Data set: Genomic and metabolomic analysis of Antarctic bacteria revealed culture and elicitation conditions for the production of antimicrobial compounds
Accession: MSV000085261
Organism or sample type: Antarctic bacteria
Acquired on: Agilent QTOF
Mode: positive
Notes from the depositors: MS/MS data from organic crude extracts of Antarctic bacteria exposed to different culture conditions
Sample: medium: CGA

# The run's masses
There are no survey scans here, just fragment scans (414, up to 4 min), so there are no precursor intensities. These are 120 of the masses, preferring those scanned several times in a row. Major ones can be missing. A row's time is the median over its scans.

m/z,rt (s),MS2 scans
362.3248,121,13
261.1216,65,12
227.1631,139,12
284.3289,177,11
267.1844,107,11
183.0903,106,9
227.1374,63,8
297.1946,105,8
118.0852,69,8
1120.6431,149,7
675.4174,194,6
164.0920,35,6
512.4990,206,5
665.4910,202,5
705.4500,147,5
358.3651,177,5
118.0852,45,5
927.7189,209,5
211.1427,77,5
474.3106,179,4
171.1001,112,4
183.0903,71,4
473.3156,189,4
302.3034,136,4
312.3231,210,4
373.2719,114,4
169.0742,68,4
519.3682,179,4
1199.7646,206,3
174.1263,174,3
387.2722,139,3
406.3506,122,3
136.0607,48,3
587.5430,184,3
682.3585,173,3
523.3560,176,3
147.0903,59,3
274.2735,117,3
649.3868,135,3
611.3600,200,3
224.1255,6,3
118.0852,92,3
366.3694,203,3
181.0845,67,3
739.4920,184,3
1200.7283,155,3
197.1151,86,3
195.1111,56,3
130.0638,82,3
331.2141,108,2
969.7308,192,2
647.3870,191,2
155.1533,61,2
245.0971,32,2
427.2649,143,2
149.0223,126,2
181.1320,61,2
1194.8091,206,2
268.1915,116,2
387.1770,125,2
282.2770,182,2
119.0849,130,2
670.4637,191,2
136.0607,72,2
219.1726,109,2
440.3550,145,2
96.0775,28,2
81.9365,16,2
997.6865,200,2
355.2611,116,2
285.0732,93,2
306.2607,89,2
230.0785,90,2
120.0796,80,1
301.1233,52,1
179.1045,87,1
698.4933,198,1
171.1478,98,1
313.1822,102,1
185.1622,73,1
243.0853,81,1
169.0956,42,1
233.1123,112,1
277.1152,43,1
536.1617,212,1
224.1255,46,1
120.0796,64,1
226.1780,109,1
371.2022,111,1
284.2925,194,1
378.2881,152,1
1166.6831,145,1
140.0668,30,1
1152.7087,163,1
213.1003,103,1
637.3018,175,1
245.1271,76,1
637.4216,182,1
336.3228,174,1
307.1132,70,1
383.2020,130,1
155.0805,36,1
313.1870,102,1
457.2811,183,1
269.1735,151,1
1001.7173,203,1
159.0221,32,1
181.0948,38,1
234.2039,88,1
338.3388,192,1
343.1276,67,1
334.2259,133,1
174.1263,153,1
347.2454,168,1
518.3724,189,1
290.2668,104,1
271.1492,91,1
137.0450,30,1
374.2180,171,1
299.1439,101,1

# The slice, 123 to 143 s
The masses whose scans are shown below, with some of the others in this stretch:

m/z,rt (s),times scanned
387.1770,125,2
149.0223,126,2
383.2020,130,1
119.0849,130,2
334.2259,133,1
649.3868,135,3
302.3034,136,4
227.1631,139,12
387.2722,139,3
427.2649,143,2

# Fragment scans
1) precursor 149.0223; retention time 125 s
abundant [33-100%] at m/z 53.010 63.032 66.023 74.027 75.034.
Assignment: Tentative composition C8H5O3+. This scan alone may not settle the call. Some main peaks are unassigned, so the spectrum may be mixed.

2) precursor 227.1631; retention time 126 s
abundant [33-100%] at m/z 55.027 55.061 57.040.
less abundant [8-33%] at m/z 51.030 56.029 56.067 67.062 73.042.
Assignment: Composition C13H23O3+; not identified further. This scan alone may not settle the call. Some main peaks are unassigned, so the spectrum may be mixed.

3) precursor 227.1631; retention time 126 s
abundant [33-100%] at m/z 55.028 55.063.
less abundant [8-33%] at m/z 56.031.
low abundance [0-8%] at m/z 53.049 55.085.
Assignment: Composition C13H23O3+; not identified further. This scan alone may not settle the call. Some main peaks are unassigned, so the spectrum may be mixed.

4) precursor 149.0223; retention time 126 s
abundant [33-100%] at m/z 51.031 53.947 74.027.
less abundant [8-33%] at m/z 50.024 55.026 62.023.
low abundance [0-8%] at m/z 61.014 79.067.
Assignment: Tentative composition C8H5O3+. This scan alone may not settle the call. Some main peaks are unassigned, so the spectrum may be mixed.

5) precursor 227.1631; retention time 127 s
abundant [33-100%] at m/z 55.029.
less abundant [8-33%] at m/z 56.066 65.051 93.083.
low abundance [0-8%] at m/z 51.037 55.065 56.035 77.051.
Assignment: Composition C13H23O3+; not identified further. This scan alone may not settle the call. Some main peaks are unassigned, so the spectrum may be mixed.

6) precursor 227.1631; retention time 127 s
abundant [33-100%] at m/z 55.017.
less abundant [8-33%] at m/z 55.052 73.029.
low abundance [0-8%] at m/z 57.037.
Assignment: Likely formula C13H22O3 ([M+H]+, ion C13H23O3+). (p = 0.91).
Assigned peaks: 73.029 C3H5O2+ (C10H18O lost); 55.017 C3H3O+ (C10H20O2 lost)
Chance of each structure for C13H22O3 [M+H]+: 8-ethenoxyoctyl prop-2-enoate, C=COCCCCCCCCOC(=O)C=C (0.12); something else (0.88)

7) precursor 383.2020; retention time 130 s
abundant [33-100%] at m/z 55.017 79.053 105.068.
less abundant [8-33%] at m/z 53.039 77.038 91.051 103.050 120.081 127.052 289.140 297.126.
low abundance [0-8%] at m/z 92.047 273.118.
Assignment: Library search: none. Formula: undetermined. Low-mass fragments fit 120.081 C8H10N+, 77.038 C6H5+, 55.017 C3H3O+, 53.039 C4H5+.

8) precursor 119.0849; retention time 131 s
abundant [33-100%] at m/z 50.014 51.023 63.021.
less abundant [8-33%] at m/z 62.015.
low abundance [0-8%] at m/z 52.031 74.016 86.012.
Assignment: Composition C9H11+; not identified further. (p = 1.00).
Assigned peaks: 63.021 C5H3+ (C4H8 lost); 51.023 C4H3+ (C5H8 lost)

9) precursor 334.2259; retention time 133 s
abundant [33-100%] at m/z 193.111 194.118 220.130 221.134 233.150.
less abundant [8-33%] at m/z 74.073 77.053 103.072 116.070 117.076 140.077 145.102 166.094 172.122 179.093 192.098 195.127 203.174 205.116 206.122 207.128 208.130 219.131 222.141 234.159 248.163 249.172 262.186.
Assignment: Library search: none. Formula: undetermined. Low-mass fragments fit 145.102 C11H13+, 116.070 C5H10NO2+, 74.073 C2H8N3+.

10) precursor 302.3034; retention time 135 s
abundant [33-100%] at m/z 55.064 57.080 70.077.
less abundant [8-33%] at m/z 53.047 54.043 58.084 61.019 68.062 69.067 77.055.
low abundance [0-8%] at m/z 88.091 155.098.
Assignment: Tentative composition C18H40NO2+. This scan alone may not settle the call. Some main peaks are unassigned, so the spectrum may be mixed.

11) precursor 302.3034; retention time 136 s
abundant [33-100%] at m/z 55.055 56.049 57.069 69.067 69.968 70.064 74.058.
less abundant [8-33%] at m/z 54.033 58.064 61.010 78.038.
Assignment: Composition C18H40NO2+; not identified further. (p = 0.99).
Assigned peaks: 70.064 C4H8N+; 58.064 C3H8N+; 57.069 C4H9+; 56.049 C3H6N+; 55.055 C4H7+; 54.033 C3H4N+

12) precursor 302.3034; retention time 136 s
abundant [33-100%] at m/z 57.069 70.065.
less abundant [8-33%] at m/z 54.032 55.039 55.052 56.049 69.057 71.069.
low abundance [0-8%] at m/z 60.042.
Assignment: Composition C18H40NO2+; not identified further. (p = 0.99).
Assigned peaks: 70.065 C4H8N+; 57.069 C4H9+; 56.049 C3H6N+

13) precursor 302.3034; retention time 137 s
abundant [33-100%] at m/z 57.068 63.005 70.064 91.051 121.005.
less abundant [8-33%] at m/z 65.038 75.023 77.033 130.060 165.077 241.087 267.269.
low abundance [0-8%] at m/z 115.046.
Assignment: Tentative composition C18H40NO2+. Some main peaks are unassigned, so the spectrum may be mixed.

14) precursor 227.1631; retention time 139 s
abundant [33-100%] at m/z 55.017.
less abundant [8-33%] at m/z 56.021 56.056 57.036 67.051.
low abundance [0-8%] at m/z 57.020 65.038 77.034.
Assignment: Composition C13H23O3+; not identified further. This scan alone may not settle the call. (p = 0.97).
Assigned peaks: 55.017 C3H3O+ (C10H20O2 lost)

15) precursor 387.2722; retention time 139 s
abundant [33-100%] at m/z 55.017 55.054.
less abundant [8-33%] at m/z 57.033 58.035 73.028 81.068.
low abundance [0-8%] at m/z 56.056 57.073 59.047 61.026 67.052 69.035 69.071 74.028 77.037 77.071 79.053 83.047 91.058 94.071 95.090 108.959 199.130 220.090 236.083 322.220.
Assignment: Tentative composition C21H39O6+. (p = 0.64).
Assigned peaks: 79.053 C6H7+; 73.028 C3H5O2+; 69.071 C5H9+; 59.047 C3H7O+; 57.033 C3H5O+; 55.054 C4H7+; 55.017 C3H3O+

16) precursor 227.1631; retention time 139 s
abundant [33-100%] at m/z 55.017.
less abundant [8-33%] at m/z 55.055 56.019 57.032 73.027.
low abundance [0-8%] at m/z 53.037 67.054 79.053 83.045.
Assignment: Likely formula C13H22O3 ([M+H]+, ion C13H23O3+). (p = 0.92).
Assigned peaks: 79.053 C6H7+ (C7H16O3 lost); 73.027 C3H5O2+ (C10H18O lost); 57.032 C3H5O+ (C10H18O2 lost); 55.055 C4H7+ (C9H16O3 lost); 55.017 C3H3O+ (C10H20O2 lost); 53.037 C4H5+ (C9H18O3 lost)
Chance of each structure for C13H22O3 [M+H]+: 8-ethenoxyoctyl prop-2-enoate, C=COCCCCCCCCOC(=O)C=C (0.12); something else (0.88)

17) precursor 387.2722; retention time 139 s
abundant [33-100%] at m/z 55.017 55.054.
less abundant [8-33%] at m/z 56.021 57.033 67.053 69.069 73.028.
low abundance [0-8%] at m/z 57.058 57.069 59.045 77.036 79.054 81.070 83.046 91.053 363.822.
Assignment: Tentative composition C21H39O6+. (p = 0.64).
Assigned peaks: 81.070 C6H9+; 73.028 C3H5O2+; 69.069 C5H9+; 67.053 C5H7+; 57.033 C3H5O+; 55.054 C4H7+; 55.017 C3H3O+

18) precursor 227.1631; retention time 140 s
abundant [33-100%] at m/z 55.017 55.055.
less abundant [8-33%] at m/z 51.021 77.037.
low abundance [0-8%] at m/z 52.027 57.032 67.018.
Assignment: Likely formula C13H22O3 ([M+H]+, ion C13H23O3+). (p = 0.91).
Assigned peaks: 77.037 C6H5+; 67.018 C4H3O+ (C9H20O2 lost); 57.032 C3H5O+ (C10H18O2 lost); 55.055 C4H7+ (C9H16O3 lost); 55.017 C3H3O+ (C10H20O2 lost)
Chance of each structure for C13H22O3 [M+H]+: 8-ethenoxyoctyl prop-2-enoate, C=COCCCCCCCCOC(=O)C=C (0.12); something else (0.88)

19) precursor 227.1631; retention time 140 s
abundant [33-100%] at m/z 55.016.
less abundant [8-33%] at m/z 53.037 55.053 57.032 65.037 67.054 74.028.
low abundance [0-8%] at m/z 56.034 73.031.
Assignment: Likely formula C13H22O3 ([M+H]+, ion C13H23O3+). (p = 0.91).
Assigned peaks: 67.054 C5H7+ (C8H16O3 lost); 57.032 C3H5O+ (C10H18O2 lost); 55.053 C4H7+ (C9H16O3 lost); 55.016 C3H3O+ (C10H20O2 lost); 53.037 C4H5+ (C9H18O3 lost)
Chance of each structure for C13H22O3 [M+H]+: 8-ethenoxyoctyl prop-2-enoate, C=COCCCCCCCCOC(=O)C=C (0.12); something else (0.88)

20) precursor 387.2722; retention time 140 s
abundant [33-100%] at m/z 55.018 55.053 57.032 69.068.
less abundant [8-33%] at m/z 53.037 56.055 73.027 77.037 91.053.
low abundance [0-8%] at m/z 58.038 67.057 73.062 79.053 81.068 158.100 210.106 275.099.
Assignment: Tentative composition C21H39O6+. (p = 0.64).
Assigned peaks: 91.053 C7H7+; 81.068 C6H9+; 79.053 C6H7+; 77.037 C6H5+; 73.027 C3H5O2+; 69.068 C5H9+; 57.032 C3H5O+; 55.053 C4H7+; 55.018 C3H3O+; 53.037 C4H5+

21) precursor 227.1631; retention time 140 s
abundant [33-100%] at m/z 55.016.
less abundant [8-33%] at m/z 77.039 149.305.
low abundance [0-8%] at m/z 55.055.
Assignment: Likely formula C13H22O3 ([M+H]+, ion C13H23O3+). (p = 0.91).
Assigned peaks: 77.039 C6H5+; 55.016 C3H3O+ (C10H20O2 lost)
Chance of each structure for C13H22O3 [M+H]+: 8-ethenoxyoctyl prop-2-enoate, C=COCCCCCCCCOC(=O)C=C (0.12); something else (0.88)

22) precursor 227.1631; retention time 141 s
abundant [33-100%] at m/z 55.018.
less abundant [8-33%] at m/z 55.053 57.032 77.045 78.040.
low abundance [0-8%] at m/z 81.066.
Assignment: Likely formula C13H22O3 ([M+H]+, ion C13H23O3+). (p = 0.90).
Assigned peaks: 57.032 C3H5O+ (C10H18O2 lost); 55.053 C4H7+ (C9H16O3 lost); 55.018 C3H3O+ (C10H20O2 lost)
Chance of each structure for C13H22O3 [M+H]+: 8-ethenoxyoctyl prop-2-enoate, C=COCCCCCCCCOC(=O)C=C (0.12); something else (0.88)

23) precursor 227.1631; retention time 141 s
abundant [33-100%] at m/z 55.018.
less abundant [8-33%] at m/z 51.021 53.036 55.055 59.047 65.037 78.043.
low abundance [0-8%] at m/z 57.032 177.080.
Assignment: Likely formula C13H22O3 ([M+H]+, ion C13H23O3+). (p = 0.70).
Assigned peaks: 65.037 C5H5+ (C8H18O3 lost); 59.047 C3H7O+ (C10H16O2 lost); 57.032 C3H5O+ (C10H18O2 lost); 55.055 C4H7+ (C9H16O3 lost); 55.018 C3H3O+ (C10H20O2 lost); 51.021 C4H3+ (C9H20O3 lost)

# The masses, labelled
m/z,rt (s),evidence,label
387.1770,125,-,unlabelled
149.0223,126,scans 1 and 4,tentatively C8H5O3+ (the spectrum may be mixed)
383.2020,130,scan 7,unlabelled
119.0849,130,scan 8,C9H11+
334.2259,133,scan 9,unlabelled
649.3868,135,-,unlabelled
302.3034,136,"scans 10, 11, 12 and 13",tentatively C18H40NO2+ (the spectrum may be mixed)
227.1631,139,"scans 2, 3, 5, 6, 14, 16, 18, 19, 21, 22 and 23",probably C13H22O3 [M+H]+
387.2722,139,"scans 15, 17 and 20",tentatively C21H39O6+
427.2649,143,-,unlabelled